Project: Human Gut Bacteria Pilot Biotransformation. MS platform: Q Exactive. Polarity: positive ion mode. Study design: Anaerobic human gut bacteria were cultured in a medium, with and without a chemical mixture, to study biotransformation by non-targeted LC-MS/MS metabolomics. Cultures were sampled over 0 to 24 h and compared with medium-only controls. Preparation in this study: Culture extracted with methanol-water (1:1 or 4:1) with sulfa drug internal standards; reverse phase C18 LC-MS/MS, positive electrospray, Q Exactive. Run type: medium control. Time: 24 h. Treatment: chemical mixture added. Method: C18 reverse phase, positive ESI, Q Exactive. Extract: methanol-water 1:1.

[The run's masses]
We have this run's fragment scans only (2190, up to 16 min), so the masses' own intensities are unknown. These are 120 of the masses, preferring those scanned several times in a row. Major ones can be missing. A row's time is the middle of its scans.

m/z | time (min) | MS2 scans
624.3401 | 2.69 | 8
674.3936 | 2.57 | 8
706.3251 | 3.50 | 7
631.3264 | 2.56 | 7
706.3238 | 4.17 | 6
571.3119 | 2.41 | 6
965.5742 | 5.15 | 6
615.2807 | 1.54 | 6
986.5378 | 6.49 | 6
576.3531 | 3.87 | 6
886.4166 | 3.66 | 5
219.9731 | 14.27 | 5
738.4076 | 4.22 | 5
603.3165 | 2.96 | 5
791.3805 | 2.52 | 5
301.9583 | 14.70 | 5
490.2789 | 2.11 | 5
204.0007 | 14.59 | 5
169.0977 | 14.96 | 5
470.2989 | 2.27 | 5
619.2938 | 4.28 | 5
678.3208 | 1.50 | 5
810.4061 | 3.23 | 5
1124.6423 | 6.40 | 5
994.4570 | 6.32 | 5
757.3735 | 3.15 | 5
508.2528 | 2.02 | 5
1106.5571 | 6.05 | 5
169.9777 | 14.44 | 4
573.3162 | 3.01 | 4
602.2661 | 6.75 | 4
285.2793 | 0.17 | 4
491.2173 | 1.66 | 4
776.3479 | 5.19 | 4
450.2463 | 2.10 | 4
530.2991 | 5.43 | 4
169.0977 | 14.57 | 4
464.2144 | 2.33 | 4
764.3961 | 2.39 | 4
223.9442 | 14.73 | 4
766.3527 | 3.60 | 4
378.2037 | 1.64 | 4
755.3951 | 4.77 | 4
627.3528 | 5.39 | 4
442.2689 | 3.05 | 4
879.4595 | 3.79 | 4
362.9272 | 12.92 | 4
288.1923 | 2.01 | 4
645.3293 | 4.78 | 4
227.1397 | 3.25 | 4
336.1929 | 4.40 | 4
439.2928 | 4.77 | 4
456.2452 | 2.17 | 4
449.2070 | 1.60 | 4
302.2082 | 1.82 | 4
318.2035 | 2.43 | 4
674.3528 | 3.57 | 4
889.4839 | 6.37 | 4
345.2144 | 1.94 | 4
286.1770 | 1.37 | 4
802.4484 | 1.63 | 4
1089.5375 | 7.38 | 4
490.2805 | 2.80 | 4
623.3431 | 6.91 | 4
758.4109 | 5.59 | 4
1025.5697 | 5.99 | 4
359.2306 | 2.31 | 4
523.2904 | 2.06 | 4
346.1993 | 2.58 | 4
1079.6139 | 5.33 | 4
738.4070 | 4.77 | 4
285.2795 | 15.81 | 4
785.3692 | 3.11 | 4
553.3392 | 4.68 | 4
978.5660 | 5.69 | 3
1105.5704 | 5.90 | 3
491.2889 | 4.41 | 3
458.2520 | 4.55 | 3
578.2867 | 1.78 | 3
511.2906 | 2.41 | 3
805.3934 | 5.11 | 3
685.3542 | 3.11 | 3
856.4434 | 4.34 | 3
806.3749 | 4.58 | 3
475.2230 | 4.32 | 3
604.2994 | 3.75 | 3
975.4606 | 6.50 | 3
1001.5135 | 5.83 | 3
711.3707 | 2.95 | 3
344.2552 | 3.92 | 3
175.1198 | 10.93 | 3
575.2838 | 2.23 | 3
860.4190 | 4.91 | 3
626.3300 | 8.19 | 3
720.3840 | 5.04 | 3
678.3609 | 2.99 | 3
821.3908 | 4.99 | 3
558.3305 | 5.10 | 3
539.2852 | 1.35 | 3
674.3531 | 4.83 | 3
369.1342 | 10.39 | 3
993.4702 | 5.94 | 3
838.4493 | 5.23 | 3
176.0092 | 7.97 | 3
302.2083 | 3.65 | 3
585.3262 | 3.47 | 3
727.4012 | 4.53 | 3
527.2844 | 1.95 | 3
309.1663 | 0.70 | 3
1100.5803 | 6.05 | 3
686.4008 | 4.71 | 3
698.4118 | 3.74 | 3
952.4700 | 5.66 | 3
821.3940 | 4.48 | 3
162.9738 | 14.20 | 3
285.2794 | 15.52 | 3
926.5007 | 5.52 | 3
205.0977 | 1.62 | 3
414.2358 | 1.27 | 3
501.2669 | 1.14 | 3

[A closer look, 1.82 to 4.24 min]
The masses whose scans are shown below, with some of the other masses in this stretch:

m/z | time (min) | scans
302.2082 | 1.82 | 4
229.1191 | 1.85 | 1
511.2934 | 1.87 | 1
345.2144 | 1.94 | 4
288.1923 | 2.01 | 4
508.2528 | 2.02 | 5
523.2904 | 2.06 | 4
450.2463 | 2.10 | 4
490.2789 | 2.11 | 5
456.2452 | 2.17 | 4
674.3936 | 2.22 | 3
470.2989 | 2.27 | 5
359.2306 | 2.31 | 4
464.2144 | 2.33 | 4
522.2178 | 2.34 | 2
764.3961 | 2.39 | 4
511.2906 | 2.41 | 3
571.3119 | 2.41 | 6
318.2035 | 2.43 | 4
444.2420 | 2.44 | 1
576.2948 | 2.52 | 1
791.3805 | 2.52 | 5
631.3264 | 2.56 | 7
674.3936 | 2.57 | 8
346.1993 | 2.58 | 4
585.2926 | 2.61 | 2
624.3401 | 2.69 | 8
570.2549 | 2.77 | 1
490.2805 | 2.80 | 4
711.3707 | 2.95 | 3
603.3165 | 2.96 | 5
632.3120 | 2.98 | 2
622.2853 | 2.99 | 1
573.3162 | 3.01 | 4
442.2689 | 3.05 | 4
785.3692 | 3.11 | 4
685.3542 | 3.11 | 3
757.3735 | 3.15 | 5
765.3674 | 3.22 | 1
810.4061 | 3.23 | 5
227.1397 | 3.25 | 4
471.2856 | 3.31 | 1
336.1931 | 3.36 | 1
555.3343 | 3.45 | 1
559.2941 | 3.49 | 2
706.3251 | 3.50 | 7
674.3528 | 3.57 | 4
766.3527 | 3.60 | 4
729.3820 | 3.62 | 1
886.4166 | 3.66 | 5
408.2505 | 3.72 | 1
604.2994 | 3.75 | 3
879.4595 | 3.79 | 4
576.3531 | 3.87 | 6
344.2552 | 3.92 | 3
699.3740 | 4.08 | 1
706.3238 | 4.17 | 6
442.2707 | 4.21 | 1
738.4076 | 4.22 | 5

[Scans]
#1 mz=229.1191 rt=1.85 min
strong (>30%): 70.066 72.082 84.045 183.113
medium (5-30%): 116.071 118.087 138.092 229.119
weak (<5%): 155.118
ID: [M+H]+ of C10H16N2O4; a weak lead is Pyroglutamylvaline, CC(C)C(NC(=O)C1CCC(=O)N1)C(=O)O or something close to it. Estimated probability 0.55. Likely class: Carboxylic acids and derivatives.
Possible structures for C10H16N2O4 [M+H]+ (probability): Pyroglutamylvaline, CC(C)C(NC(=O)C1CCC(=O)N1)C(=O)O: 27%; 3-(3,6-dioxo-5-propan-2-ylpiperazin-2-yl)propanoic acid, CC(C)C1NC(=O)C(CCC(=O)O)NC1=O: 4%; none of these: 69%
Assigned peaks: 70.066: C4H8N+ loss of C6H9NO4; 72.082: C4H10N+ loss of C6H7NO4; 84.045: C4H6NO+ loss of C6H11NO3; 116.071: C5H10NO2+ loss of C5H7NO2; 118.087: C5H12NO2+ loss of C5H5NO2; 138.092: C8H12NO+ loss of C2H5NO3; 155.118: C8H15N2O+ loss of C2H2O3; 183.113: C9H15N2O2+ loss of CH2O2; 229.119: precursor

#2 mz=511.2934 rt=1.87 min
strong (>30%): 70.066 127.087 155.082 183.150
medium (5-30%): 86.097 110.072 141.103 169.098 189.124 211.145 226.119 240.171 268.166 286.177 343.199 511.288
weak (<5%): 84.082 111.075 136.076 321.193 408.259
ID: By mass alone: 169.098 C8H13N2O2+, 155.082 C7H11N2O2+, 141.103 C7H13N2O+, 127.087 C6H11N2O+, 110.072 C5H8N3+, 86.097 C5H12N+. Commonly read as 86.097 (leucine or isoleucine immonium), though other structures fit. Formula: undetermined. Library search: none.

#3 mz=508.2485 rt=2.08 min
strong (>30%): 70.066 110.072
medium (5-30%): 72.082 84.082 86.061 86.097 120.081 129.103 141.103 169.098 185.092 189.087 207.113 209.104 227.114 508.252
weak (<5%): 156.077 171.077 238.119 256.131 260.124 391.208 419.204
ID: By mass alone: 169.098 C8H13N2O2+, 141.103 C7H13N2O+, 129.103 C6H13N2O+, 120.081 C8H10N+, 110.072 C5H8N3+, 86.097 C5H12N+, 86.061 C4H8NO+, 84.082 C5H10N+. Commonly read as 120.081 (phenylalanine immonium), 110.072 (histidine immonium), 86.097 (leucine or isoleucine immonium), though other structures fit. Formula: undetermined. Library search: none.

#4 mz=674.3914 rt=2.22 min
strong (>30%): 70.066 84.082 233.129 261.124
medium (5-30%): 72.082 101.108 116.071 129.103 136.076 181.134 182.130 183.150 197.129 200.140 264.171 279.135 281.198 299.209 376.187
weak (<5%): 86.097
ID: Ion formula probably C33H52N7O8+. Estimated probability 0.71.
Possible structures for C33H51N7O8 [M+H]+ (probability): CC(NC(=O)C(N)CCCCN)C(=O)NC(C(=O)N1CCCC1C(=O)NC(Cc1ccc(O)cc1)C(=O)N1CCCC1C(=O)O)C(C)C (in silico): 13%; none of these: 87%
Assigned peaks: 70.066: C4H8N+; 72.082: C4H10N+; 84.082: C5H10N+; 86.097: C5H12N+; 101.108: C5H13N2+; 116.071: C5H10NO2+; 129.103: C6H13N2O+; 136.076: C8H10NO+; 181.134: C10H17N2O+; 182.130: C9H16N3O+; 183.150: C10H19N2O+; 197.129: C10H17N2O2+; 200.140: C9H18N3O2+; 233.129: C13H17N2O2+; 261.124: C14H17N2O3+; 264.171: C14H22N3O2+; 279.135: C14H19N2O4+; 299.209: C14H27N4O3+

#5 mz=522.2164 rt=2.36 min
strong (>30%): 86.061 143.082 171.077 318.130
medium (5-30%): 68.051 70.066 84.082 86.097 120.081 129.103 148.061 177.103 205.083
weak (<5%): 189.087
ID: By mass alone: 171.077 C7H11N2O3+, 148.061 C5H10NO4+, 143.082 C6H11N2O2+, 129.103 C6H13N2O+, 120.081 C8H10N+, 86.097 C5H12N+, 86.061 C4H8NO+, 84.082 C5H10N+. Commonly read as 120.081 (phenylalanine immonium), though other structures fit. Formula: undetermined. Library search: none.

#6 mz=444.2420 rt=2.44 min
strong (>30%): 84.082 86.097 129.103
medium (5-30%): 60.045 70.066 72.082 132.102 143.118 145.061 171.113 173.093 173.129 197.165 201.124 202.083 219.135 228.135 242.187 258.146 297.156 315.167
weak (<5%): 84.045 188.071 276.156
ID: By mass alone: 173.129 C8H17N2O2+, 173.093 C7H13N2O3+, 171.113 C8H15N2O2+, 145.061 C5H9N2O3+, 143.118 C7H15N2O+, 132.102 C6H14NO2+, 129.103 C6H13N2O+, 86.097 C5H12N+, 84.082 C5H10N+. Commonly read as 86.097 (leucine or isoleucine immonium), 84.082 (lysine or pipecolate immonium), though other structures fit. Formula: undetermined. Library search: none.

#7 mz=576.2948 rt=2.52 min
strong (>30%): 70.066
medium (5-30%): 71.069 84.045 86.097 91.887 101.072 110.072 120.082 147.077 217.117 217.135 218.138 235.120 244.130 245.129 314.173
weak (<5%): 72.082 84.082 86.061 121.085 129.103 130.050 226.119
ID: By mass alone: 147.077 C5H11N2O3+, 120.082 C8H10N+, 110.072 C5H8N3+, 101.072 C4H9N2O+, 86.097 C5H12N+, 84.045 C4H6NO+. Commonly read as 110.072 (histidine immonium), 86.097 (leucine or isoleucine immonium), though other structures fit. Formula: undetermined. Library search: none.

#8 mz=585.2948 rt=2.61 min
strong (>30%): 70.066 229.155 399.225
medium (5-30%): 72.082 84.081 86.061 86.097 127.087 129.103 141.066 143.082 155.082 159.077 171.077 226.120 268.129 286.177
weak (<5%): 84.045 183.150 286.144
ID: By mass alone: 171.077 C7H11N2O3+, 159.077 C6H11N2O3+, 143.082 C6H11N2O2+, 141.066 C6H9N2O2+, 129.103 C6H13N2O+, 127.087 C6H11N2O+, 86.097 C5H12N+, 86.061 C4H8NO+, 84.081 C5H10N+. Formula: undetermined. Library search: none.

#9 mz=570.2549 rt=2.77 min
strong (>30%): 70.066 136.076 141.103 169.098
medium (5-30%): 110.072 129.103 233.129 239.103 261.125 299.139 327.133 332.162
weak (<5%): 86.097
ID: By mass alone: 169.098 C8H13N2O2+, 141.103 C7H13N2O+, 136.076 C8H10NO+, 129.103 C6H13N2O+, 110.072 C5H8N3+. Commonly read as 136.076 (tyrosine immonium), though other structures fit. Formula: undetermined. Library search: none.

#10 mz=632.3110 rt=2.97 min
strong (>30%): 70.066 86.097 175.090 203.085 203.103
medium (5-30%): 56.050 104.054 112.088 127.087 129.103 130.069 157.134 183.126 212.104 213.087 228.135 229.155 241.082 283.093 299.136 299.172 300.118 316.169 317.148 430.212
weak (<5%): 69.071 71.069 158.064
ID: C26H46N7O9S+; most likely C26H45N7O9S as [M+H]+. No structure assigned. A better scan would help confirm this. Estimated probability 0.83.
Assigned peaks: 56.050: C3H6N+; 69.071: C5H9+; 70.066: C4H8N+; 86.097: C5H12N+; 104.054: C4H10NS+; 112.088: C5H10N3+; 127.087: C6H11N2O+; 129.103: C6H13N2O+; 130.069: C6H12NS+; 157.134: C8H17N2O+; 158.064: C7H12NOS+; 175.090: C7H15N2OS+; 203.103: C8H15N2O4+; 212.104: C9H14N3O3+; 228.135: C10H18N3O3+; 229.155: C11H21N2O3+; 241.082: C10H13N2O5+; 300.118: C16H18N3OS+

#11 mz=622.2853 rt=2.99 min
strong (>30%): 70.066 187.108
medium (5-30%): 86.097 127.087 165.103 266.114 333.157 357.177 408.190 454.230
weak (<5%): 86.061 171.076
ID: C27H40N7O10+; most likely C27H39N7O10 as [M+H]+. No structure assigned. Estimated probability 0.89. Likely class: Polypeptides.
Possible structures for C27H39N7O10 [M+H]+ (probability): CC(NC(=O)C1CCCN1C(=O)CNC(=O)C1CC(O)CN1C(=O)C1CCCN1C(=O)CNC(=O)C1CCC(=O)N1)C(=O)O (in silico): 18%; none of these: 82%
Assigned peaks: 70.066: C4H8N+; 86.061: C4H8NO+; 86.097: C5H12N+; 127.087: C6H11N2O+; 165.103: C9H13N2O+; 171.076: C7H11N2O3+; 187.108: C8H15N2O3+; 333.157: C16H21N4O4+; 357.177: C14H29O10+; 408.190: C18H26N5O6+; 454.230: C20H32N5O7+ loss of C7H8N2O3

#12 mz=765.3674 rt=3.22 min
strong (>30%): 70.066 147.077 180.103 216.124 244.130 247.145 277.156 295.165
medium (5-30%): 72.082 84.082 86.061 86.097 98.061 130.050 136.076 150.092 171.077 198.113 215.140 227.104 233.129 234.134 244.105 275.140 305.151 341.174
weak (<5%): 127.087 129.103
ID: Ion formula probably C35H53N6O13+. Estimated probability 0.56.
Assigned peaks: 70.066: C4H8N+; 72.082: C4H10N+; 84.082: C5H10N+; 86.061: C4H8NO+; 86.097: C5H12N+; 98.061: C5H8NO+; 127.087: C6H11N2O+; 129.103: C6H13N2O+; 130.050: C5H8NO3+; 136.076: C8H10NO+; 147.077: C5H11N2O3+; 150.092: C9H12NO+; 171.077: C7H11N2O3+; 180.103: C10H14NO2+; 198.113: C10H16NO3+; 215.140: C10H19N2O3+; 216.124: C10H18NO4+; 227.104: C10H15N2O4+; 233.129: C13H17N2O2+; 234.134: C10H20NO5+; 244.105: C8H14N5O4+; 244.130: C10H18N3O4+; 247.145: C14H19N2O2+; 275.140: C15H19N2O3+; 277.156: C15H21N2O3+; 295.165: C15H23N2O4+; 341.174: C17H21N6O2+

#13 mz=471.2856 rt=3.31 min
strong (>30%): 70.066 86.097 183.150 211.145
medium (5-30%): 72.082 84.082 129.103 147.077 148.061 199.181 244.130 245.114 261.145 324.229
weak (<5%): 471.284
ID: By mass alone: 148.061 C5H10NO4+, 147.077 C5H11N2O3+, 129.103 C6H13N2O+, 86.097 C5H12N+, 84.082 C5H10N+. Commonly read as 86.097 (leucine or isoleucine immonium), though other structures fit. Formula: undetermined. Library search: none.

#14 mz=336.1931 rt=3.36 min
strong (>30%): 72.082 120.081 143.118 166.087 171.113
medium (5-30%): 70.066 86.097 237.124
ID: [M+H]+ of C17H25N3O4; a weak lead is Ala-Val-Phe, CC(N)C(=O)NC(C(=O)NC(Cc1ccccc1)C(=O)O)C(C)C or something close to it. Estimated probability 0.53. Likely class: Polypeptides.
Possible structures for C17H25N3O4 [M+H]+ (probability): Ala-Val-Phe, CC(N)C(=O)NC(C(=O)NC(Cc1ccccc1)C(=O)O)C(C)C: 25%; Val-Ala-Phe, CC(NC(=O)C(N)C(C)C)C(=O)NC(Cc1ccccc1)C(=O)O: 7%; none of these: 68%
Assigned peaks: 70.066: C4H8N+; 72.082: C4H10N+; 86.097: C5H12N+; 120.081: C8H10N+; 143.118: C7H15N2O+ loss of C10H11NO3; 166.087: C9H12NO2+ loss of C8H14N2O2; 171.113: C8H15N2O2+ loss of C9H11NO2; 237.124: C12H17N2O3+ loss of C5H9NO

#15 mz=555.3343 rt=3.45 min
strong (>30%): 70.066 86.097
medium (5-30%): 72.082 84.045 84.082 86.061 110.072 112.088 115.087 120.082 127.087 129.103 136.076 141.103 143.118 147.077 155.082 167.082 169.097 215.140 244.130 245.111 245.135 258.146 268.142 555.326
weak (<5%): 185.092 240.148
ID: By mass alone: 169.097 C8H13N2O2+, 167.082 C8H11N2O2+, 155.082 C7H11N2O2+, 147.077 C5H11N2O3+, 143.118 C7H15N2O+, 141.103 C7H13N2O+, 136.076 C8H10NO+, 129.103 C6H13N2O+, 127.087 C6H11N2O+, 120.082 C8H10N+, 115.087 C5H11N2O+, 112.088 C5H10N3+, 110.072 C5H8N3+, 86.097 C5H12N+, 86.061 C4H8NO+, 84.082 C5H10N+, 84.045 C4H6NO+. Commonly read as 86.097 (leucine or isoleucine immonium), though other structures fit. Formula: undetermined. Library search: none.

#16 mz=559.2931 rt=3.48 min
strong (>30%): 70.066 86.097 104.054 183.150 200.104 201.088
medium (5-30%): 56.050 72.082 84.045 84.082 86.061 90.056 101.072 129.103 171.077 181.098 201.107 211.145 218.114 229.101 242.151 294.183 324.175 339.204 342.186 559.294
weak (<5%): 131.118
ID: [M+H]+ of C24H42N6O7S; a weak lead is CCC(C)C(NC(=O)C1CCCN1C(=O)C(N)CCSC)C(=O)NC(CCC(N)=O)C(=O)NC(C)C(=O)O or something close to it. Estimated probability 0.52. Likely class: Polypeptides.
Possible structures for C24H42N6O7S [M+H]+ (probability): CCC(C)C(NC(=O)C1CCCN1C(=O)C(N)CCSC)C(=O)NC(CCC(N)=O)C(=O)NC(C)C(=O)O: 28%; none of these: 72%
Assigned peaks: 56.050: C3H6N+; 70.066: C4H8N+; 72.082: C4H10N+; 84.045: C4H6NO+; 84.082: C5H10N+; 86.061: C4H8NO+; 86.097: C5H12N+; 90.056: C3H8NO2+; 101.072: C4H9N2O+; 104.054: C4H10NS+; 129.103: C6H13N2O+; 131.118: C6H15N2O+; 171.077: C7H11N2O3+; 181.098: C9H13N2O2+; 183.150: C10H19N2O+; 200.104: C8H14N3O3+; 201.088: C8H13N2O4+; 211.145: C11H19N2O2+; 218.114: C8H16N3O4+; 242.151: C11H20N3O3+; 294.183: C15H24N3O3+; 324.175: C16H26N3O2S+; 339.204: C16H27N4O4+; 342.186: C16H28N3O3S+; 559.294: precursor

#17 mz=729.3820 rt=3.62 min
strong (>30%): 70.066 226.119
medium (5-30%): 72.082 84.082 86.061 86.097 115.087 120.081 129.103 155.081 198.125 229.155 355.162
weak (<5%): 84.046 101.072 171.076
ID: By mass alone: 129.103 C6H13N2O+, 120.081 C8H10N+, 115.087 C5H11N2O+, 86.097 C5H12N+, 86.061 C4H8NO+, 84.082 C5H10N+. Formula: undetermined. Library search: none.

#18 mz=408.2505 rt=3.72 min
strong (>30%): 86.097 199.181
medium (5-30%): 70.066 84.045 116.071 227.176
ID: [M+H]+ of C21H33N3O5; a weak lead is Ile-Ile-Tyr, CCC(C)C(N)C(=O)NC(C(=O)NC(Cc1ccc(O)cc1)C(=O)O)C(C)CC or something close to it. Estimated probability 0.52. Likely class: Polypeptides.
Possible structures for C21H33N3O5 [M+H]+ (probability): Ile-Ile-Tyr, CCC(C)C(N)C(=O)NC(C(=O)NC(Cc1ccc(O)cc1)C(=O)O)C(C)CC: 14%; Ile-Leu-Tyr, CCC(C)C(N)C(=O)NC(CC(C)C)C(=O)NC(Cc1ccc(O)cc1)C(=O)O: 8%; Leu-Leu-Tyr, CC(C)CC(N)C(=O)NC(CC(C)C)C(=O)NC(Cc1ccc(O)cc1)C(=O)O: 6%; Leu-Ile-Tyr, CCC(C)C(NC(=O)C(N)CC(C)C)C(=O)NC(Cc1ccc(O)cc1)C(=O)O: 6%; none of these: 66%
Assigned peaks: 70.066: C4H8N+; 84.045: C4H6NO+; 86.097: C5H12N+; 116.071: C5H10NO2+; 199.181: C11H23N2O+; 227.176: C12H23N2O2+ loss of C9H11NO3

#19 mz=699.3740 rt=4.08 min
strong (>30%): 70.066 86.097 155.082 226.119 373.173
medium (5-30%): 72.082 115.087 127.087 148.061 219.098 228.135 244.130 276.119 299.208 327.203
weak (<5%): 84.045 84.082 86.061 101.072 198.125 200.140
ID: By mass alone: 155.082 C7H11N2O2+, 148.061 C5H10NO4+, 127.087 C6H11N2O+, 115.087 C5H11N2O+, 86.097 C5H12N+. Commonly read as 86.097 (leucine or isoleucine immonium), though other structures fit. Formula: undetermined. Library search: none.

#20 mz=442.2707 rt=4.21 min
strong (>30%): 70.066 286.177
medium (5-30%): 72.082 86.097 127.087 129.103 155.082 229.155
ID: By mass alone: 155.082 C7H11N2O2+, 129.103 C6H13N2O+, 127.087 C6H11N2O+, 86.097 C5H12N+. Formula: undetermined. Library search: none.

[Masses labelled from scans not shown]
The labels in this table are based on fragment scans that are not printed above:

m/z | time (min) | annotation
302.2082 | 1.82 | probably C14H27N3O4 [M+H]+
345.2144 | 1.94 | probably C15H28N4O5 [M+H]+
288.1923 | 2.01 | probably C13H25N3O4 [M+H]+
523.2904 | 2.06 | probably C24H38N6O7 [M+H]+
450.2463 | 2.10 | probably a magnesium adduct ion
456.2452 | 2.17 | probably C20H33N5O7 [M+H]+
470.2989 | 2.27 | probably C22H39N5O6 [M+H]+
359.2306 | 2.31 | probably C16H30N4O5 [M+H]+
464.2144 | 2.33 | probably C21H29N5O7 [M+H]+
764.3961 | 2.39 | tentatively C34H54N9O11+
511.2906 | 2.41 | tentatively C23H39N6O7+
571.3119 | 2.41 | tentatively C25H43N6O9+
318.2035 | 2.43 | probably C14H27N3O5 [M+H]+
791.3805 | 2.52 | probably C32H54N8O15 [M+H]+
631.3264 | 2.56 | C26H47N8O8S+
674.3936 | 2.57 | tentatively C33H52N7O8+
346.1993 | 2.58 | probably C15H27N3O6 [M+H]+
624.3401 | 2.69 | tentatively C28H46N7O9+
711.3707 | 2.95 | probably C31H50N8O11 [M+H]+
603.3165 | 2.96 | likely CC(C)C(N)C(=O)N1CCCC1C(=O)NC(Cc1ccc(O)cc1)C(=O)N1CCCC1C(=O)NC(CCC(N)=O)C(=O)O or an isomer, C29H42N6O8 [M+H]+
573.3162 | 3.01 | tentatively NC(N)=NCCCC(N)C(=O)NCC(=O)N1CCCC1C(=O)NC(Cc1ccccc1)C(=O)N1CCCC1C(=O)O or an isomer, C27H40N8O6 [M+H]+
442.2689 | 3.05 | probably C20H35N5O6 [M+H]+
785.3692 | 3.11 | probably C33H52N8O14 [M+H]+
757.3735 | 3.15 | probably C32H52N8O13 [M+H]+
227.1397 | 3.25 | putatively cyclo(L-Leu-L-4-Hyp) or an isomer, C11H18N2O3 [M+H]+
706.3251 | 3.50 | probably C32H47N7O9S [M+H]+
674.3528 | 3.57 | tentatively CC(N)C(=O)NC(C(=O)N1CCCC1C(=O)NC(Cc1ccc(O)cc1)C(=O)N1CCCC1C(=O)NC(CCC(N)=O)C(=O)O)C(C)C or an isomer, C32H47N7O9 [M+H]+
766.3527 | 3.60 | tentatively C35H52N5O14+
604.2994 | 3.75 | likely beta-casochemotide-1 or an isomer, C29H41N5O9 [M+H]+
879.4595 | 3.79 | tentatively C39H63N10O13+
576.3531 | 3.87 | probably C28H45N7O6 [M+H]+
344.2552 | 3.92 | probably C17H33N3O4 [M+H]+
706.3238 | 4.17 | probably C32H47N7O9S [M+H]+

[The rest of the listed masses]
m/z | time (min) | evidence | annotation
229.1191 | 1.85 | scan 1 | tentatively Pyroglutamylvaline or an isomer, C10H16N2O4 [M+H]+
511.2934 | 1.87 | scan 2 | unknown
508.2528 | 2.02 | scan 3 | unknown
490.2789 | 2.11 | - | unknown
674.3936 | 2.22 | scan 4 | tentatively C33H52N7O8+
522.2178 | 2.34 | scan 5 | unknown
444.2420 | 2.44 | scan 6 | unknown
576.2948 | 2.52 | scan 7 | unknown
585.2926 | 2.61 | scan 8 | unknown
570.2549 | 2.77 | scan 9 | unknown
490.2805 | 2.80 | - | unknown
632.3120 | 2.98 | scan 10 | probably C26H45N7O9S [M+H]+
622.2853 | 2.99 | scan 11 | probably C27H39N7O10 [M+H]+
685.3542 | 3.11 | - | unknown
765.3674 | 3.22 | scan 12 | tentatively C35H53N6O13+
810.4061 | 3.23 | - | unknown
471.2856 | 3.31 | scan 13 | unknown
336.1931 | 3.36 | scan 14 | tentatively Ala-Val-Phe or an isomer, C17H25N3O4 [M+H]+
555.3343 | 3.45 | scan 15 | unknown
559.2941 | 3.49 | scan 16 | tentatively CCC(C)C(NC(=O)C1CCCN1C(=O)C(N)CCSC)C(=O)NC(CCC(N)=O)C(=O)NC(C)C(=O)O or an isomer, C24H42N6O7S [M+H]+
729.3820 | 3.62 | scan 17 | unknown
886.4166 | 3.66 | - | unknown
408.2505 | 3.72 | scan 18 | tentatively Ile-Ile-Tyr or an isomer, C21H33N3O5 [M+H]+
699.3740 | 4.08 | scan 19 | unknown
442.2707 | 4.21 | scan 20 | unknown
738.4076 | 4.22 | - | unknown